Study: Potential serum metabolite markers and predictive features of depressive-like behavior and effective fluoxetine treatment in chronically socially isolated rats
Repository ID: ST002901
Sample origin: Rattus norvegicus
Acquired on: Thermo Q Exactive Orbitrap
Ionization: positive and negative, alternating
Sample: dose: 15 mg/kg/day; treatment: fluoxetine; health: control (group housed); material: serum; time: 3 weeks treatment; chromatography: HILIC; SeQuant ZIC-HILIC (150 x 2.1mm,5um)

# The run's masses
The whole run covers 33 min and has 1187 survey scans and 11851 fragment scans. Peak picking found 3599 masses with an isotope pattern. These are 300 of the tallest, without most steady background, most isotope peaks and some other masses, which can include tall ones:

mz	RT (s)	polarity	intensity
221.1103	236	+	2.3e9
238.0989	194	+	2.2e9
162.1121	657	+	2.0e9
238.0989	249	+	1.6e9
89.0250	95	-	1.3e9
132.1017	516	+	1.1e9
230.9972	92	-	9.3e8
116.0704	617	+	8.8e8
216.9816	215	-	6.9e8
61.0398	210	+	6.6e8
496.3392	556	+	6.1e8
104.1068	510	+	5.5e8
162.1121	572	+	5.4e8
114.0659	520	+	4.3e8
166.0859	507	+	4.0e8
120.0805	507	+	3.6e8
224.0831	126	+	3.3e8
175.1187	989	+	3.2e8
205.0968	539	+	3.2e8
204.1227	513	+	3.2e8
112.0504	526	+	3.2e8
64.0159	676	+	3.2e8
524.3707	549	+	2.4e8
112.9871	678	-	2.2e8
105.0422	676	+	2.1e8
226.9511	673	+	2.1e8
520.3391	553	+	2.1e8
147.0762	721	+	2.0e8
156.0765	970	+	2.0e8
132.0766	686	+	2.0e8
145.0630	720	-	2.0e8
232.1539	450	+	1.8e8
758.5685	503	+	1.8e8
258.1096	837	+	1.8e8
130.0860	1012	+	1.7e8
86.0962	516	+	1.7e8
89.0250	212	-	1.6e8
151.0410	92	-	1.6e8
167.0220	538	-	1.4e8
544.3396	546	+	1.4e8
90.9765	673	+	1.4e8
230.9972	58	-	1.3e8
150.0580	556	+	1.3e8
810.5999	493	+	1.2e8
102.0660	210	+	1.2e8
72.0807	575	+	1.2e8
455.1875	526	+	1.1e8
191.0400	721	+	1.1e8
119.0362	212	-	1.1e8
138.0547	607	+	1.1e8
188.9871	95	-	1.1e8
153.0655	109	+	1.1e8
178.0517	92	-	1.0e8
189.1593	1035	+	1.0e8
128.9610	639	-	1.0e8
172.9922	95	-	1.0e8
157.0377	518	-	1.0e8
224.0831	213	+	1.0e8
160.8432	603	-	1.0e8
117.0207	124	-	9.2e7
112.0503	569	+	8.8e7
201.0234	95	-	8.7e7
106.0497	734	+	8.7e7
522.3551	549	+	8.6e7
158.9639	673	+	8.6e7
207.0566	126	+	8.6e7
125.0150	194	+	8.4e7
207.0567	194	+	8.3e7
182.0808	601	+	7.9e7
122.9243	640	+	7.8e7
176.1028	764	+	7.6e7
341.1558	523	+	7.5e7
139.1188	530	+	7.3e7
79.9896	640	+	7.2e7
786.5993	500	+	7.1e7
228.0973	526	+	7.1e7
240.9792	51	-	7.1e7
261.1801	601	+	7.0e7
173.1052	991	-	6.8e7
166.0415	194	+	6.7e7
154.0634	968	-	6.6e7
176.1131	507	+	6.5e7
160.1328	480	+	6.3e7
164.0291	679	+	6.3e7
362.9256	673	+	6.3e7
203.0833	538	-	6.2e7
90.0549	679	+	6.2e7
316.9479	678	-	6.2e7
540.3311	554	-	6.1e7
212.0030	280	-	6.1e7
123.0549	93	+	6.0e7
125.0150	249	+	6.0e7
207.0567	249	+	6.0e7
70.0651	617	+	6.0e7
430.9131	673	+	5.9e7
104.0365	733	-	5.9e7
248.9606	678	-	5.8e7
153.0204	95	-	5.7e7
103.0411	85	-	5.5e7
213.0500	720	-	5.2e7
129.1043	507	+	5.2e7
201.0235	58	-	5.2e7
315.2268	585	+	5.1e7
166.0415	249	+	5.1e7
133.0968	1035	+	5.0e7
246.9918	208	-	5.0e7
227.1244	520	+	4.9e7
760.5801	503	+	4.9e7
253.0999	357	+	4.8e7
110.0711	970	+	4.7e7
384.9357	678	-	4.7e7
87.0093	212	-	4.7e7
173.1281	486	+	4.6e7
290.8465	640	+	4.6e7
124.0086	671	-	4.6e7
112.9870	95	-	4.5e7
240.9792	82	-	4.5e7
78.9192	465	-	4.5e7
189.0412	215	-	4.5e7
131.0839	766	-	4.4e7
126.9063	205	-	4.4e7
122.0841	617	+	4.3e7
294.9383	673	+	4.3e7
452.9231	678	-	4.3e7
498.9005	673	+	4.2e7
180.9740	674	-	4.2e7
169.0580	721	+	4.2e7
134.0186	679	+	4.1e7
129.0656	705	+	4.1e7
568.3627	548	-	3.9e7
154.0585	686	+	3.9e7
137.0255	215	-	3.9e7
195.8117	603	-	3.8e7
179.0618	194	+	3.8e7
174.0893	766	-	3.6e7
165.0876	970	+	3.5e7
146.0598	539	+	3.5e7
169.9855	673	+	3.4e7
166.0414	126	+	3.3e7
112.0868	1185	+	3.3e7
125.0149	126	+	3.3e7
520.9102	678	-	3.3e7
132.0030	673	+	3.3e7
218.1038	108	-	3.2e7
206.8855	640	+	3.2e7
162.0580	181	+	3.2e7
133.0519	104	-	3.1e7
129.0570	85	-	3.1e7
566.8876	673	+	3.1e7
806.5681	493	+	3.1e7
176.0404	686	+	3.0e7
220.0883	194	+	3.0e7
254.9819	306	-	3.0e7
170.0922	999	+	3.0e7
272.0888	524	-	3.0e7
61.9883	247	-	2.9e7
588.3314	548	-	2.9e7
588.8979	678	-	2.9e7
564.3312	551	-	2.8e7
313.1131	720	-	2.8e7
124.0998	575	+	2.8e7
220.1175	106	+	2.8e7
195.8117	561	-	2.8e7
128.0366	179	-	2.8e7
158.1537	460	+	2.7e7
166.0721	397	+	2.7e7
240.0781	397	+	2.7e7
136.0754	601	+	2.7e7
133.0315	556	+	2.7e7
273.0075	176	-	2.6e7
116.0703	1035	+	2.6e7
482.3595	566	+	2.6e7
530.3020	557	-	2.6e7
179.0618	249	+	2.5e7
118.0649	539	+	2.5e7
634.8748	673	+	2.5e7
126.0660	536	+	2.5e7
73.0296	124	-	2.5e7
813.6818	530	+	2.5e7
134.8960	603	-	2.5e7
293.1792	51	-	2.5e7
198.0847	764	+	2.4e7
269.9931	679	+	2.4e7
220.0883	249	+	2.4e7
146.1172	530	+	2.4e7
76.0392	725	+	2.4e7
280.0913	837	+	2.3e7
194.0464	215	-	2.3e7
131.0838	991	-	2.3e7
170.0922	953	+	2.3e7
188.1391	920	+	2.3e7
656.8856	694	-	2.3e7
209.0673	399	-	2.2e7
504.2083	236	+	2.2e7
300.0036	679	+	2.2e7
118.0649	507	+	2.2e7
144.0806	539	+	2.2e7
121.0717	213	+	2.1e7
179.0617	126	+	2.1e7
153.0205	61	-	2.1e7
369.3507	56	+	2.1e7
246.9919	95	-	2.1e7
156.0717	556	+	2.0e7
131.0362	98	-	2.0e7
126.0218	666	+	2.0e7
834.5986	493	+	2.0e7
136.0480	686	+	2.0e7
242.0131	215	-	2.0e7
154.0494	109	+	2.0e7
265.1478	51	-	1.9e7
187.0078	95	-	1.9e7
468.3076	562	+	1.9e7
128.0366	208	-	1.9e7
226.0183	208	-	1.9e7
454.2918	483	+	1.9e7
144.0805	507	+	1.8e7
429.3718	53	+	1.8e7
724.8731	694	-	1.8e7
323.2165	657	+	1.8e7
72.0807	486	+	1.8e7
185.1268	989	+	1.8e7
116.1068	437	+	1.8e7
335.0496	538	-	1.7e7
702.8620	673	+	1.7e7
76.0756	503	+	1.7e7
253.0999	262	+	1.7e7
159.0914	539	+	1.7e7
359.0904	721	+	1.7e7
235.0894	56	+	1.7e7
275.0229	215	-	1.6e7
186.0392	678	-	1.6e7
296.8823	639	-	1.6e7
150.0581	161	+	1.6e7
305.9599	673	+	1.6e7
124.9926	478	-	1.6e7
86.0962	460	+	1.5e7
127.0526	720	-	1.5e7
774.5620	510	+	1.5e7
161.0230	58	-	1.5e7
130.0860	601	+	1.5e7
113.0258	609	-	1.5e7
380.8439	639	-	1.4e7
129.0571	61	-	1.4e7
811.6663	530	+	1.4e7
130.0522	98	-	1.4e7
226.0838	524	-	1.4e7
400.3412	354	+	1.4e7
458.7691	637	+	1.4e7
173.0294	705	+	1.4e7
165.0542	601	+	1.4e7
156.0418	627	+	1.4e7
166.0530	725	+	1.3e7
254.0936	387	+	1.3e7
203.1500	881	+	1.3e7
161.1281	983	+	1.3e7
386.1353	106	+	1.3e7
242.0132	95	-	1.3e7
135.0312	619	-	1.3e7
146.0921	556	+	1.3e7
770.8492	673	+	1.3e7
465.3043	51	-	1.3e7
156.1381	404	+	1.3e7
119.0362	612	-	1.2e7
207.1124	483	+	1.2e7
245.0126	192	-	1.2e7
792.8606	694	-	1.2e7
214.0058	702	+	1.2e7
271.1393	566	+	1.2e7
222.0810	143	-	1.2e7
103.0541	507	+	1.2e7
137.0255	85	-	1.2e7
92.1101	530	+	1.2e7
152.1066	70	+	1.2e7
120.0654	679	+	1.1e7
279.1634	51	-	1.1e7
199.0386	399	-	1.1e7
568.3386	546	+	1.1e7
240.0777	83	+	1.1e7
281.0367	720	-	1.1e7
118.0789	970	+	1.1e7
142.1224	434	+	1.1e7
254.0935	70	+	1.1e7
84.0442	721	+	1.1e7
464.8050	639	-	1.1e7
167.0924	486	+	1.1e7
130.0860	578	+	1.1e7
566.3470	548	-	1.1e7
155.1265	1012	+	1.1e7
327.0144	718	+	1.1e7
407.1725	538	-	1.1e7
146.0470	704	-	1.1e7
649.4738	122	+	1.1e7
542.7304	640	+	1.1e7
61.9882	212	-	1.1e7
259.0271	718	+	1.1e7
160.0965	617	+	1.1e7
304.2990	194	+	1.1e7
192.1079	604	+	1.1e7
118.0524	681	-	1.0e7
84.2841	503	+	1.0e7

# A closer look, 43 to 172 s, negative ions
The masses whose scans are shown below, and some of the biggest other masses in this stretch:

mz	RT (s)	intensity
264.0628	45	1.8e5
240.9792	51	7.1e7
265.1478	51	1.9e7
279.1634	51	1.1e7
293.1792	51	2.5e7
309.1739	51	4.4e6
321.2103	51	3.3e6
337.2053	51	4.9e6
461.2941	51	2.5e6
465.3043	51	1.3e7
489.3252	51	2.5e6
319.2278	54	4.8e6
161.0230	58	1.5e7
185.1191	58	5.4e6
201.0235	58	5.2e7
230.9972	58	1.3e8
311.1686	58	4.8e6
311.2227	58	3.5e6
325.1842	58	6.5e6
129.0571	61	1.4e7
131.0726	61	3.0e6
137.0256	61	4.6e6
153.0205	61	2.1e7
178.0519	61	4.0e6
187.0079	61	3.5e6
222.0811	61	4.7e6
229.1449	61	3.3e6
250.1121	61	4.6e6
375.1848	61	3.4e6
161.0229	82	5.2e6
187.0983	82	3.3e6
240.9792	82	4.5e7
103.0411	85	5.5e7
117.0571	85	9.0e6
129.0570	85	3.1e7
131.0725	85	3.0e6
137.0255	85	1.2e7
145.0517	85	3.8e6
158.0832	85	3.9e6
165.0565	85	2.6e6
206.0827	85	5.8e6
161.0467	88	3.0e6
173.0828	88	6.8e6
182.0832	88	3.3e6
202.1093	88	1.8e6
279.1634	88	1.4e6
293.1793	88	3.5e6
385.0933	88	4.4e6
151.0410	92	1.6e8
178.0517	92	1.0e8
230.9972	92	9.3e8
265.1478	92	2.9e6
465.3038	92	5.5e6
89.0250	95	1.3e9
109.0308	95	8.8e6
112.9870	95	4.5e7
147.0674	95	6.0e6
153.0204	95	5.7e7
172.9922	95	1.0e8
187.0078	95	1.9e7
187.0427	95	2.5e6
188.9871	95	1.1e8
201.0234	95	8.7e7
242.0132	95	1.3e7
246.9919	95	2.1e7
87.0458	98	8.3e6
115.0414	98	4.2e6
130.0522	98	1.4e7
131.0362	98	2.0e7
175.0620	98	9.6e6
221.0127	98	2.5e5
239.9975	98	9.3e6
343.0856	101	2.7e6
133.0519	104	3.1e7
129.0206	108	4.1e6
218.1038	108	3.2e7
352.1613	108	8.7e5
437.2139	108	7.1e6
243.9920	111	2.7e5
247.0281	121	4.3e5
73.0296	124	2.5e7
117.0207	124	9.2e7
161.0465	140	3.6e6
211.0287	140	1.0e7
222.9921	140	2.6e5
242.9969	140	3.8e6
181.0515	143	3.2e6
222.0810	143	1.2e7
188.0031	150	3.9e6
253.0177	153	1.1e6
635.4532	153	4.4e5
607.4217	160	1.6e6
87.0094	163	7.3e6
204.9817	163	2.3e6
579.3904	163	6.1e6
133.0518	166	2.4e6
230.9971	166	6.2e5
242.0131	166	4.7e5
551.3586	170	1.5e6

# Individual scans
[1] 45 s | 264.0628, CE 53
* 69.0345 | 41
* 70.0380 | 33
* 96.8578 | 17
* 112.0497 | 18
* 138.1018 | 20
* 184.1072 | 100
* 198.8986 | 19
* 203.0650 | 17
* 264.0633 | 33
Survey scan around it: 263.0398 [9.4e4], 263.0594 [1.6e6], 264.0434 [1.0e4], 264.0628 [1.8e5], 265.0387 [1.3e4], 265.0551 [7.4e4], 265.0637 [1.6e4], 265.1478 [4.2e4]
Precursor loses SO3 to 184.1072. No formula scored well. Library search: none.

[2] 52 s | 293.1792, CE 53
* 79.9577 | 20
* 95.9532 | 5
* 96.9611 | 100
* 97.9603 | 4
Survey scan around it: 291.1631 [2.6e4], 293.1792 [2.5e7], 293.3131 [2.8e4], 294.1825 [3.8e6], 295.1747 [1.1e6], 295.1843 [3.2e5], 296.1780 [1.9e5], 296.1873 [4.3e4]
Ion C14H29O4S-, likely [M-H]- of C14H30O4S; structure open. Estimated probability 0.98. Likely class: Organic sulfuric acids and derivatives.
Annotated peaks:
- 96.9611: HO4S- (loss of C14H28)

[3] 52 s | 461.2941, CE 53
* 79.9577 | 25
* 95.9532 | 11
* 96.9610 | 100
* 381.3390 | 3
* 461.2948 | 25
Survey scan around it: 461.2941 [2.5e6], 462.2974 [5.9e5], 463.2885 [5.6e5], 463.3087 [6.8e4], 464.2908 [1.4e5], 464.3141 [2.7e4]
Ranked ion formulas (unconfirmed): C24H45O6S- 0.15. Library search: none.

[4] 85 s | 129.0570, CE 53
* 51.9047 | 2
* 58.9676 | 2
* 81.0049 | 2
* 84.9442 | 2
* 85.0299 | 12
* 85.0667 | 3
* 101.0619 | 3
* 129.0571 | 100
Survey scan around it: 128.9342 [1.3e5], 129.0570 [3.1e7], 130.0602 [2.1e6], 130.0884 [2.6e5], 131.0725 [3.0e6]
Precursor loses CO to 101.0619, CO2 to 85.0667. No formula scored well. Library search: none.

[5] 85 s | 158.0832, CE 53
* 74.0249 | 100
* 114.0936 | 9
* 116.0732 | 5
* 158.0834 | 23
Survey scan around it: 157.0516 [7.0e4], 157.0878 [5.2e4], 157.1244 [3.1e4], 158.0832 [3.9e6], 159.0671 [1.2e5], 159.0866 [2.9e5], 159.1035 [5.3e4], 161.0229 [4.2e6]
Tentative composition C7H12NO3-. Estimated probability 0.84.
Ranked candidates for C7H13NO3 [M-H]-:
- Isovalerylglycine, CC(C)CC(=O)NCC(=O)O: 16%
- 2-methylbutyrylglycine, CCC(C)C(=O)NCC(=O)O: 10%
- other: 74%
Annotated peaks:
- 158.0834: C7H12NO3- precursor
- 114.0936: C6H12NO- (loss of CO2)
- 74.0249: C2H4NO2- (loss of C5H8O)

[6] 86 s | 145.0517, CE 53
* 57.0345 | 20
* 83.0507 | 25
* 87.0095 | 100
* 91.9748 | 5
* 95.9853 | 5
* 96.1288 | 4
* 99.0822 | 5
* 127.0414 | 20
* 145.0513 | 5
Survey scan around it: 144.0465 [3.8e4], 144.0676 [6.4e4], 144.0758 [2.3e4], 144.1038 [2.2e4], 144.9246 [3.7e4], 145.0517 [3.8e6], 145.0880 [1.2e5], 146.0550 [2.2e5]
Tentative composition C6H9O4-. Estimated probability 0.89.
Annotated peaks:
- 145.0513: C6H9O4- precursor
- 127.0414: C6H7O3- (loss of H2O)
- 87.0095: C3H3O3- (loss of C3H6O)
- 83.0507: C5H7O- (loss of CH2O3)
- 57.0345: C3H5O- (loss of C3H4O3)

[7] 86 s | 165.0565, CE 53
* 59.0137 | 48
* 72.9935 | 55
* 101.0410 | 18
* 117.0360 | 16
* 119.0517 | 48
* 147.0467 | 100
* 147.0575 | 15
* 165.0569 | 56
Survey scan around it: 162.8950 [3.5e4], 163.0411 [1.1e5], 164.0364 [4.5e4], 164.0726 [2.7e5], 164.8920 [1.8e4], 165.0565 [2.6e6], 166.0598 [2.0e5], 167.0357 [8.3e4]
Precursor loses H2O to 147.0467, CH2O2 to 119.0517, CH2O2 + H2O to 101.0410. No formula scored well. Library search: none.

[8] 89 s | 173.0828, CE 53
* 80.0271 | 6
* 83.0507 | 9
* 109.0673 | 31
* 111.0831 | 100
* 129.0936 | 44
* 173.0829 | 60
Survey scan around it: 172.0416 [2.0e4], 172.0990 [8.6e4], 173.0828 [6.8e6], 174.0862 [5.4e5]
Precursor loses CO2 to 129.0936, CH2O2 + H2O to 109.0673. No formula scored well. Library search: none.

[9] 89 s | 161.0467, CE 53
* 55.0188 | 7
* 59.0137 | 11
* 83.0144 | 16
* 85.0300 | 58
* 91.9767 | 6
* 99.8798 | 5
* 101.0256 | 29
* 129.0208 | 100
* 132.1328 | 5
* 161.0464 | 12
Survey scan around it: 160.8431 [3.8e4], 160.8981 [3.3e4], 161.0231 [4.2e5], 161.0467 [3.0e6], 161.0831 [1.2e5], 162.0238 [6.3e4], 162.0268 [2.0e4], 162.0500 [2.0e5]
Tentative composition C7H5N4O-. This scan alone may not settle the call.

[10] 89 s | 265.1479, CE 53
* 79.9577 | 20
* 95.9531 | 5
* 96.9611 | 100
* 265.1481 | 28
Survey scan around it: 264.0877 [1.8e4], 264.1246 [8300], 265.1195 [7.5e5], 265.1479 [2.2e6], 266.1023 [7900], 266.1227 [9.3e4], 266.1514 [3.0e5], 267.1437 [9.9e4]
Likely Dodecyl sulfate, CCCCCCCCCCCCOS(=O)(=O)O or a close isomer (C12H26O4S, [M-H]-). Estimated probability 0.82. Likely class: Organic sulfuric acids and derivatives.
Ranked candidates for C12H26O4S [M-H]-:
- Dodecyl sulfate, CCCCCCCCCCCCOS(=O)(=O)O: 46%
- other: 54%
Annotated peaks:
- 265.1481: C12H25O4S- precursor
- 96.9611: HO4S- (loss of C12H24)

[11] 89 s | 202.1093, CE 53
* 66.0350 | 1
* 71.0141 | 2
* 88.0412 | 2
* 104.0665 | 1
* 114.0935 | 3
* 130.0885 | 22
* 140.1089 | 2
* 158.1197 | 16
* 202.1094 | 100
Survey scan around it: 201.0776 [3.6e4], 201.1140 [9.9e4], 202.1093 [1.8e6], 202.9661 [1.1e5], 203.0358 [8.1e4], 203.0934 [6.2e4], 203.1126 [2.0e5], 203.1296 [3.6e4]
Precursor loses CO2 to 158.1197. No formula scored well. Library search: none.

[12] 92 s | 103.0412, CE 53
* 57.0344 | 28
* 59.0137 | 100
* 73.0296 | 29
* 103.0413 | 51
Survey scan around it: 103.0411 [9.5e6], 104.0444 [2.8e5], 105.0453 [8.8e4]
No formula scored well. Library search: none.

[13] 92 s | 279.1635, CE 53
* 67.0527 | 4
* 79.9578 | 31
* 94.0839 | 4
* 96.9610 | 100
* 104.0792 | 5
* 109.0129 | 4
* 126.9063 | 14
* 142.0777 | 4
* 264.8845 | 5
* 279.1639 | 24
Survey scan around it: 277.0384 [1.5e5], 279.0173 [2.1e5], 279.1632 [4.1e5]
Likely calcium adduct ion: CaC15H27O2-. Estimated probability 0.83.

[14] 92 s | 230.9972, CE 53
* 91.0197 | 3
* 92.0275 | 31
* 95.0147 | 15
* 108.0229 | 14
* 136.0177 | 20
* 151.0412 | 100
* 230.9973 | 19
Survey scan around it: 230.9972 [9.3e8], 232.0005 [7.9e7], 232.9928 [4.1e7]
Tentative composition C8H7O6S-. Estimated probability 0.89.
Ranked candidates for C8H8O6S [M-H]-:
- methyl-4-hydroxybenzoate O-sulfate, COC(=O)c1ccc(OS(=O)(=O)O)cc1: 22%
- Vanillin-4-sulfate, COc1cc(C=O)ccc1OS(=O)(=O)O: 4%
- other: 74%
Annotated peaks:
- 230.9973: C8H7O6S- precursor
- 151.0412: C8H7O3- (loss of SO3)
- 136.0177: C7H4O3-•
- 108.0229: C6H4O2-•
- 95.0147: C5H3O2- (loss of C3H4O4S)
- 92.0275: C6H4O-•

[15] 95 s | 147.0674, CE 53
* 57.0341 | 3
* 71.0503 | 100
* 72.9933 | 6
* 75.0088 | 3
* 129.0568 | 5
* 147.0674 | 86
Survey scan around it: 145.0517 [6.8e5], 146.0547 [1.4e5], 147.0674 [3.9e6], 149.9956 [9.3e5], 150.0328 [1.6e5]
Ion C6H11O4-, likely [M-H]- of C6H12O4; structure open. Estimated probability 0.73.
Annotated peaks:
- 147.0674: C6H11O4- precursor
- 129.0568: C6H9O3- (loss of H2O)
- 72.9933: C2HO3- (loss of C4H10O)
- 71.0503: C4H7O- (loss of C2H4O3)

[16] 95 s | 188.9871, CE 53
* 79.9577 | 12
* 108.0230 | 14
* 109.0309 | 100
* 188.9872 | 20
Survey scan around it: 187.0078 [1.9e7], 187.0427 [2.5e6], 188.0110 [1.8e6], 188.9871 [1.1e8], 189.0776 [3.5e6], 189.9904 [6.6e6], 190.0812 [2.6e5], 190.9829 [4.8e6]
Ion C6H5O5S-, likely [M-H]- of C6H6O5S; structure open.

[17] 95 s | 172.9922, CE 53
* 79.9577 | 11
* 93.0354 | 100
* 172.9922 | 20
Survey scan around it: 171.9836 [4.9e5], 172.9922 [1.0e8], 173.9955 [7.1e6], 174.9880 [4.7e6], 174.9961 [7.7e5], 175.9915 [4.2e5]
Ion C6H5O4S-, likely [M-H]- of C6H6O4S; structure open. Estimated probability 0.87.
Ranked candidates for C6H6O4S [M-H]-:
- O-phenolsulfonic acid, O=S(=O)(O)c1ccccc1O: 20%
- Phenylsulfate, O=S(=O)(O)Oc1ccccc1: 18%
- Phenolsulfonic acid, O=S(=O)(O)c1ccc(O)cc1: 9%
- m-Phenolsulfonic acid, O=S(=O)(O)c1cccc(O)c1: 9%
- 4-oxocyclohexa-1,5-diene-1-sulfonic acid, O=C1C=CC(S(=O)(=O)O)=CC1: 8%
- other: 36%
Annotated peaks:
- 172.9922: C6H5O4S- precursor
- 93.0354: C6H5O- (loss of SO3)

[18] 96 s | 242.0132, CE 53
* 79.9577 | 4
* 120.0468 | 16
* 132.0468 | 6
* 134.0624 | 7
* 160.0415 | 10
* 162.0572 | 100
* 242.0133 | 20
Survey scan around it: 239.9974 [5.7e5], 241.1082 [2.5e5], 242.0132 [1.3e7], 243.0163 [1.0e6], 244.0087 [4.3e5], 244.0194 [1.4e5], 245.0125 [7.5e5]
Ion C9H8NO5S-, likely [M-H]- of C9H9NO5S; structure open. Estimated probability 0.88. Likely class: Organic sulfuric acids and derivatives.
Ranked candidates for C9H9NO5S [M-H]-:
- O=C1CCc2c(cccc2OS(=O)(=O)O)N1 (in silico): 14%
- O=C1CCc2cccc(OS(=O)(=O)O)c2N1 (in silico): 3%
- other: 83%
Annotated peaks:
- 242.0133: C9H8NO5S- precursor
- 162.0572: C9H8NO2- (loss of SO3)
- 160.0415: C9H6NO2- (loss of H2O3S)
- 134.0624: C8H8NO- (loss of CO4S)
- 132.0468: C8H6NO- (loss of CH2O4S)
- 120.0468: C7H6NO- (loss of C2H2O4S)

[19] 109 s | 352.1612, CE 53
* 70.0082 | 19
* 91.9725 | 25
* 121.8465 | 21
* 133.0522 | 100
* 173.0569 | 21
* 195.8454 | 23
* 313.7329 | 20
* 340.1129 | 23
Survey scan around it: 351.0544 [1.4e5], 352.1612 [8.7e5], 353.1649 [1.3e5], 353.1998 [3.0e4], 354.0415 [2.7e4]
No formula scored well. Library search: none.

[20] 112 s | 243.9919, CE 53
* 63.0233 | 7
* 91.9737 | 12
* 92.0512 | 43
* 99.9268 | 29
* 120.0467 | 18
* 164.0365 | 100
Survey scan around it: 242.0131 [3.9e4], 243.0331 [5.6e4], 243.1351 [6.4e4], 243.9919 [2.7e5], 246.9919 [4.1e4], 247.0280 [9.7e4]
Ion C8H6NO6S-, likely [M-H]- of C8H7NO6S; structure open. Estimated probability 0.71.
Annotated peaks:
- 164.0365: C8H6NO3- (loss of SO3)
- 120.0467: C7H6NO- (loss of CO5S)
- 92.0512: C6H6N- (loss of C2O6S)
- 63.0233: C5H3- (loss of C3H3NO6S)

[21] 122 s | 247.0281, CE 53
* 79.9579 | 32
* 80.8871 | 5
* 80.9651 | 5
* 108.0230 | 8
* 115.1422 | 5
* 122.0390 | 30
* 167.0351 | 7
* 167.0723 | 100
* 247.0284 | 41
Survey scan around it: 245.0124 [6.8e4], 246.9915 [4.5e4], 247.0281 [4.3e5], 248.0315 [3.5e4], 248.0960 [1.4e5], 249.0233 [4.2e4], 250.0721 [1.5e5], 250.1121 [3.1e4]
Ion formula C9H11O6S-; adduct and structure open. Estimated probability 0.98. Likely class: Organic sulfuric acids and derivatives.
Annotated peaks:
- 247.0284: C9H11O6S- precursor
- 167.0723: C9H11O3- (loss of SO3)
- 167.0351: C8H7O4- (loss of CH4O2S)
- 80.9651: HO3S- (loss of C9H10O3)

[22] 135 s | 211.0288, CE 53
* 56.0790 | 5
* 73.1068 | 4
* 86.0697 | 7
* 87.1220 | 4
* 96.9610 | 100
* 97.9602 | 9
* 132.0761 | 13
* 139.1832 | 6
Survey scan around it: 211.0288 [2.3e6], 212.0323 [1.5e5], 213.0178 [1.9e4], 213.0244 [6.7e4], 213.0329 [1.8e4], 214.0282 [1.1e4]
Likely inorganic or metal-containing ion. Estimated probability 0.80.

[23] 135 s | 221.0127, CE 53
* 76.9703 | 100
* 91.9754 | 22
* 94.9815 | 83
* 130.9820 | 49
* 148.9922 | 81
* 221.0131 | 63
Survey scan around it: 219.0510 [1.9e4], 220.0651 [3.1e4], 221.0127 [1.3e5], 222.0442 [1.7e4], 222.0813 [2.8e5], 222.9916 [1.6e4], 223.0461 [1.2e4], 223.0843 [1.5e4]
Likely inorganic or metal-containing ion. Estimated probability 0.80.

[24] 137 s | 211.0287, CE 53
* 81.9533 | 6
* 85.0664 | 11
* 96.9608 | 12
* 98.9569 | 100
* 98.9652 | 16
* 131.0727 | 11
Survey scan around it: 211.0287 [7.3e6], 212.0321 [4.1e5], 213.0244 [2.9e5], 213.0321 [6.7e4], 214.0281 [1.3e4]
Likely inorganic or metal-containing ion. Estimated probability 0.80.

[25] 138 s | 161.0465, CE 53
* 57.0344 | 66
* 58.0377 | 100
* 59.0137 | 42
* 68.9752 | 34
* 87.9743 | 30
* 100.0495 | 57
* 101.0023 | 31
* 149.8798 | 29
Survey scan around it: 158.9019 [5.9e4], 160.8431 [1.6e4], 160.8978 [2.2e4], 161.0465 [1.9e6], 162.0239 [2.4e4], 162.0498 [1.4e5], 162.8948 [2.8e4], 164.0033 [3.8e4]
Tentative composition C6H9O5-. Much of the strong signal is not assigned to this ion.

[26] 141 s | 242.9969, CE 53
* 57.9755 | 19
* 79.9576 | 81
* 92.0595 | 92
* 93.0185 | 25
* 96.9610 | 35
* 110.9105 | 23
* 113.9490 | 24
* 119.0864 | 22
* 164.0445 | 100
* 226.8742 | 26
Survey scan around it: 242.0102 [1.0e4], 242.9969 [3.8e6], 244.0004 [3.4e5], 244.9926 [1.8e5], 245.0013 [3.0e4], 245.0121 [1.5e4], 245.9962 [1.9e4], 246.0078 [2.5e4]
Ion C9H7O6S-, likely [M-H]- of C9H8O6S; structure open. Much of the strong signal is not assigned to this ion.

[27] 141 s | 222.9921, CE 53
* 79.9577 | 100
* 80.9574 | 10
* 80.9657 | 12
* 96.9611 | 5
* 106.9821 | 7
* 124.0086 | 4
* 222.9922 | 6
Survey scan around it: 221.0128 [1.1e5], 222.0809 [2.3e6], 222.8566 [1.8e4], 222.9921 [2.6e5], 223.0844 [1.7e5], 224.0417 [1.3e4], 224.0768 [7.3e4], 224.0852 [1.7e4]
Likely inorganic or metal-containing ion. Estimated probability 0.80.

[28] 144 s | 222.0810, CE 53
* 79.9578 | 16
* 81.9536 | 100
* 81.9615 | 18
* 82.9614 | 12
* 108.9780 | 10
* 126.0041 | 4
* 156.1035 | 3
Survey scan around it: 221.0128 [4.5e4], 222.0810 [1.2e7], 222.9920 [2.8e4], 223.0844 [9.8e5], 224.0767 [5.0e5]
Tentative composition C8H16NO4S-. This scan alone may not settle the call. Much of the strong signal is not assigned to this ion.

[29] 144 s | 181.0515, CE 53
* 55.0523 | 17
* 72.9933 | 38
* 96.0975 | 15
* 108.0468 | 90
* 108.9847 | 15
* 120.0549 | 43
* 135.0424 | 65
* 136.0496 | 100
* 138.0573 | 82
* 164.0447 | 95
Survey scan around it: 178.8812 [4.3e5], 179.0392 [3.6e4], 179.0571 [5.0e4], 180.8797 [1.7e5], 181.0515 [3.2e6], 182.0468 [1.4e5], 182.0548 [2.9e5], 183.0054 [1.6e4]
Tentative composition C9H9O4-. Much of the strong signal is not assigned to this ion.

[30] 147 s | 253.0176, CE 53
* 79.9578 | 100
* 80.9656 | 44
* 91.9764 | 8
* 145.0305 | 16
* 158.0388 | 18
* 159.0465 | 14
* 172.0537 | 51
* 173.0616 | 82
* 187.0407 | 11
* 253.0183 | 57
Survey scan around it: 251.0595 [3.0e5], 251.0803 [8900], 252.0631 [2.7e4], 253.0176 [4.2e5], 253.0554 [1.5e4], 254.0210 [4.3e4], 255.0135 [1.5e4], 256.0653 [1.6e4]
Ion formula C11H9O5S-; adduct and structure open. Estimated probability 0.99. Likely class: Naphthalenes.
Annotated peaks:
- 253.0183: C11H9O5S- precursor
- 187.0407: C11H7O3- (loss of H2O2S)
- 173.0616: C11H9O2- (loss of SO3)
- 172.0537: C11H8O2-•
- 159.0465: C10H7O2- (loss of CH2O3S)
- 158.0388: C10H6O2-•
- 145.0305: C9H5O2- (loss of C2H4O3S)
- 80.9656: HO3S- (loss of C11H8O2)

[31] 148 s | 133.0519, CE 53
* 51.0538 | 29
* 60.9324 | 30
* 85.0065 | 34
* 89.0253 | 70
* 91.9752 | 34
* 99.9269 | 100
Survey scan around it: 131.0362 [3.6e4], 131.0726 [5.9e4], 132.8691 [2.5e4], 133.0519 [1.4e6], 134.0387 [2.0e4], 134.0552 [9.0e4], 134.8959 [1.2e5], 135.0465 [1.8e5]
Tentative composition C6H5N4-. Much of the strong signal is not assigned to this ion.

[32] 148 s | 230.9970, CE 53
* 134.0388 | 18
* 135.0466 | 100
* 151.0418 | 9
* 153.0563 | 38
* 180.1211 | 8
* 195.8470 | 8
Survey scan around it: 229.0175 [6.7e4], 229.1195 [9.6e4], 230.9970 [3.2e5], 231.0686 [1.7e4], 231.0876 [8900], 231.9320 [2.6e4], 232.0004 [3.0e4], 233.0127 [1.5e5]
Tentative composition C8H7O6S-. This scan alone may not settle the call.

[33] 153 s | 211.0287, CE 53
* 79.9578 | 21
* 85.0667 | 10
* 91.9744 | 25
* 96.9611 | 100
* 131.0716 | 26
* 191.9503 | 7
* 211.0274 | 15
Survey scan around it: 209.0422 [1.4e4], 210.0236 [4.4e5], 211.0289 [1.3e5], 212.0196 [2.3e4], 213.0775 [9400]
Likely inorganic or metal-containing ion. Estimated probability 0.80.

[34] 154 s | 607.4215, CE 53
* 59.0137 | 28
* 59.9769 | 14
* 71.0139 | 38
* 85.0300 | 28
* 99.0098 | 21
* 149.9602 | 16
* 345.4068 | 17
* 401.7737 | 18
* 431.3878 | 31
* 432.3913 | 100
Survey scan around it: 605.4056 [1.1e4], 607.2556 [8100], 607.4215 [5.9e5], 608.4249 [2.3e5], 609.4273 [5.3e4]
Tentative composition C35H59O8-. This scan alone may not settle the call. Much of the strong signal is not assigned to this ion.

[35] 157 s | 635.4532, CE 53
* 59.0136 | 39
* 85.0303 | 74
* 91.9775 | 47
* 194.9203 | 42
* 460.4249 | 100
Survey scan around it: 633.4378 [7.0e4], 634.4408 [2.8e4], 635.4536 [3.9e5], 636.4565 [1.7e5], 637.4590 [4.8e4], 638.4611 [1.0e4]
Tentative composition C37H63O8-. This scan alone may not settle the call.

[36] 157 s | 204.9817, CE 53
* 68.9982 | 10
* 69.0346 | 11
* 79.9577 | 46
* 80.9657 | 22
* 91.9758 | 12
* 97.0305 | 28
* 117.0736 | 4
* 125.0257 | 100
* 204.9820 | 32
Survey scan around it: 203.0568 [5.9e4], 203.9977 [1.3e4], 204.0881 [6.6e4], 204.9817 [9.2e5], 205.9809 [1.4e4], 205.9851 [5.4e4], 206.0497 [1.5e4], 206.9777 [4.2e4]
Tentative composition C6H5O6S-. Estimated probability 0.80.
Annotated peaks:
- 204.9820: C6H5O6S- precursor
- 125.0257: C6H5O3- (loss of SO3)
- 97.0305: C5H5O2- (loss of CO4S)
- 80.9657: HO3S- (loss of C6H4O3)
- 69.0346: C4H5O- (loss of C2O5S)
- 68.9982: C3HO2- (loss of C3H4O4S)

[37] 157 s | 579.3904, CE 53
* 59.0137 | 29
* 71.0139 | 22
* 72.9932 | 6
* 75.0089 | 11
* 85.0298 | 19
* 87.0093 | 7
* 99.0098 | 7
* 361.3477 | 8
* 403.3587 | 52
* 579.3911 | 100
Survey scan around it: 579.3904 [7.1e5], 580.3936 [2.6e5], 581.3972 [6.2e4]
Ion C33H55O8-, likely [M-H]- of C33H56O8; structure open. Estimated probability 0.94.
Ranked candidates for C33H56O8 [M-H]-:
- CCCCCCCCCCCCCCCCCCCCCc1cc(O)cc(OC2OC(C(=O)O)C(O)C(O)C2O)c1 (in silico): 19%
- other: 81%
Annotated peaks:
- 579.3911: C33H55O8- precursor
- 403.3587: C27H47O2- (loss of C6H8O6)
- 361.3477: C25H45O-
- 99.0098: C4H3O3-
- 87.0093: C3H3O3-
- 85.0298: C4H5O2-
- 75.0089: C2H3O3-
- 72.9932: C2HO3-
- 71.0139: C3H3O2-
- 59.0137: C2H3O2-

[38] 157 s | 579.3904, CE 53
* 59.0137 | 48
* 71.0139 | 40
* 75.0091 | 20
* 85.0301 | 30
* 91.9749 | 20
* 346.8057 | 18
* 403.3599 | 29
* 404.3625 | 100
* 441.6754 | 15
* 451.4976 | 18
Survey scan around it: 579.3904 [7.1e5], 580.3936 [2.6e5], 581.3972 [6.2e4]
Tentative composition C33H55O8-. Estimated probability 0.57.
Ranked candidates for C33H56O8 [M-H]-:
- CCCCCCCCCCCCCCCCCCCCCc1cc(O)cc(OC2OC(C(=O)O)C(O)C(O)C2O)c1 (in silico): 13%
- other: 87%
Annotated peaks:
- 403.3599: C27H47O2- (loss of C6H8O6)
- 85.0301: C4H5O2-
- 75.0091: C2H3O3-
- 71.0139: C3H3O2-
- 59.0137: C2H3O2-

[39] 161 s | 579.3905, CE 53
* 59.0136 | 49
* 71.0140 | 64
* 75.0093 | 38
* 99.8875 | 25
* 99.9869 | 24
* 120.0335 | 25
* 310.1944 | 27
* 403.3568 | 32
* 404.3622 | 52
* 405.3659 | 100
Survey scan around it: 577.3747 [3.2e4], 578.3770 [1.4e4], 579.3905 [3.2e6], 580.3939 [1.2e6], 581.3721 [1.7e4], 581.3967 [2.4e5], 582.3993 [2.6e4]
Ion formula C33H55O8-; adduct and structure open. This scan alone may not settle the call.

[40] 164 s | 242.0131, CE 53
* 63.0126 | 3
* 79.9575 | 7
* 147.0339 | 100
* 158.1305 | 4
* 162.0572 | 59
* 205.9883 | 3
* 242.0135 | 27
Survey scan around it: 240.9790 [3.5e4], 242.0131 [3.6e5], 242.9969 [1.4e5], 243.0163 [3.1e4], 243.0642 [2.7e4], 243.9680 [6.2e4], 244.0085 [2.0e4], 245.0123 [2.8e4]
Ion C9H8NO5S-, likely [M-H]- of C9H9NO5S; structure open. This scan alone may not settle the call. Estimated probability 0.74.
Annotated peaks:
- 242.0135: C9H8NO5S- precursor
- 162.0572: C9H8NO2- (loss of SO3)
- 147.0339: C8H5NO2-•

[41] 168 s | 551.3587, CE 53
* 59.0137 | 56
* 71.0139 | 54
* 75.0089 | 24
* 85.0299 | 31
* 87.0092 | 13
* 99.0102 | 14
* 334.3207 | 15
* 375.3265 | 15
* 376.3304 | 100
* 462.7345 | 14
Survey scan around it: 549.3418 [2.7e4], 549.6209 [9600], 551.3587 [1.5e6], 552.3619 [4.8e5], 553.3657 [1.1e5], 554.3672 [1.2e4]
Tentative composition C31H51O8-.

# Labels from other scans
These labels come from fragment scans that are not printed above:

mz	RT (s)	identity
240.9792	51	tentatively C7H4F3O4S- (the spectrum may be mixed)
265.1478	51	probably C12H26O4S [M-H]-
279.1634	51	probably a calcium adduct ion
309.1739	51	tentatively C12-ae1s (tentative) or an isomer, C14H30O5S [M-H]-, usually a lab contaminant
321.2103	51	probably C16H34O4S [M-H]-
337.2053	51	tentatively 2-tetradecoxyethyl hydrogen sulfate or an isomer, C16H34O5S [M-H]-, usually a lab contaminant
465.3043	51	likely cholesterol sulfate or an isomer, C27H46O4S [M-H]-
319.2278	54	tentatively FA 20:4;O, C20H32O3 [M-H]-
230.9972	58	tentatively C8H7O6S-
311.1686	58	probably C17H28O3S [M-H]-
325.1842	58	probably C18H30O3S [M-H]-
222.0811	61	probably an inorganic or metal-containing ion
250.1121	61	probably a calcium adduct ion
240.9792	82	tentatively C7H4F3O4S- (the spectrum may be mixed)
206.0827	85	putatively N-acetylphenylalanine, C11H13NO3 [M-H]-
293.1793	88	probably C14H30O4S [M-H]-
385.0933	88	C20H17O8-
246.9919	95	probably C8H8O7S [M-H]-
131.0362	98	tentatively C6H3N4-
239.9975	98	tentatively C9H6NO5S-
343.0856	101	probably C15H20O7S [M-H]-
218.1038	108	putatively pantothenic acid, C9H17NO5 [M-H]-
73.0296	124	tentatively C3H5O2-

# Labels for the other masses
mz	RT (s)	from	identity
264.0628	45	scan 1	not assigned
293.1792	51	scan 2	probably C14H30O4S [M-H]-
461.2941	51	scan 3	not assigned
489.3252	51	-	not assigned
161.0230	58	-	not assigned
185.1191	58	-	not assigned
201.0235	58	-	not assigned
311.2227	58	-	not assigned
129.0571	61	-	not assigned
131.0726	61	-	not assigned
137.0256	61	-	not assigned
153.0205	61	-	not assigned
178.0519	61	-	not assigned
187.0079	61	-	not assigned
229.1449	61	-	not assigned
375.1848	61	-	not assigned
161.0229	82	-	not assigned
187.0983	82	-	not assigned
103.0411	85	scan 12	not assigned
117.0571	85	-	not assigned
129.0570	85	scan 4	not assigned
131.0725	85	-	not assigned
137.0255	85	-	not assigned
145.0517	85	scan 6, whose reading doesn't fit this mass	not assigned
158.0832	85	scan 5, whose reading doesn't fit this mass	not assigned
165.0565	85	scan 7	not assigned
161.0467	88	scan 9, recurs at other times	tentatively C7H5N4O- (perhaps background, or a peak's tail)
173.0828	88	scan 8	not assigned
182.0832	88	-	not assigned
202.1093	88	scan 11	not assigned
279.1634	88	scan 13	probably a calcium adduct ion
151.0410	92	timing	probably an in-source fragment of the molecule that gives 230.9972 (tentatively C8H7O6S-)
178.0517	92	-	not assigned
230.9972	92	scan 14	tentatively C8H7O6S-
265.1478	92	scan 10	likely Dodecyl sulfate or an isomer, C12H26O4S [M-H]-, usually a lab contaminant
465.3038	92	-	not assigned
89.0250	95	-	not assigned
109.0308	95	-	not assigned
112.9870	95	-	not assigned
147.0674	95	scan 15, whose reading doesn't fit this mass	not assigned
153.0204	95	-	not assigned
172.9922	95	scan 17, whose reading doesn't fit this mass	not assigned
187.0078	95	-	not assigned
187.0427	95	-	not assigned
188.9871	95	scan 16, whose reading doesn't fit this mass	not assigned
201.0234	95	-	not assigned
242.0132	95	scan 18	probably C9H9NO5S [M-H]-
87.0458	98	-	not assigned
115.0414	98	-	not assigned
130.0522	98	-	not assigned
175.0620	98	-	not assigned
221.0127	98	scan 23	probably an inorganic or metal-containing ion
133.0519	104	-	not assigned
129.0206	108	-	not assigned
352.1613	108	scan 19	not assigned
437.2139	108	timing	probably [2M-H]- of the molecule that gives 218.1038 (putatively pantothenic acid)
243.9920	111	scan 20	probably C8H7NO6S [M-H]-
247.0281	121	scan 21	C9H11O6S-
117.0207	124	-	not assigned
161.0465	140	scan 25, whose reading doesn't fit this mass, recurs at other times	not assigned (perhaps background, or a peak's tail)
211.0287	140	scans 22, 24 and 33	probably an inorganic or metal-containing ion
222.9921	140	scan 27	probably an inorganic or metal-containing ion
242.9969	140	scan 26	probably C9H8O6S [M-H]- (the spectrum may be mixed)
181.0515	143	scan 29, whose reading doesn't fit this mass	not assigned
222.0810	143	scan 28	tentatively C8H16NO4S- (the spectrum may be mixed)
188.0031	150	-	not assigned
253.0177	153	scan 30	C11H9O5S-
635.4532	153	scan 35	tentatively C37H63O8-
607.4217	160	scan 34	tentatively C35H59O8- (the spectrum may be mixed)
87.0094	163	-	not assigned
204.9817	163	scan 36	tentatively C6H5O6S-
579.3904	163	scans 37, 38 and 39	probably C33H56O8 [M-H]-
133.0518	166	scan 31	tentatively C6H5N4- (the spectrum may be mixed)
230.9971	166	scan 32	tentatively C8H7O6S-
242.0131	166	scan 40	probably C9H9NO5S [M-H]-
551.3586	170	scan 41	tentatively C31H51O8-

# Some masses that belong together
- At 108 s, 2 masses probably come from one molecule, putatively pantothenic acid (C9H17NO5): 218.1038 [M-H]- and 437.2139 [2M-H]-.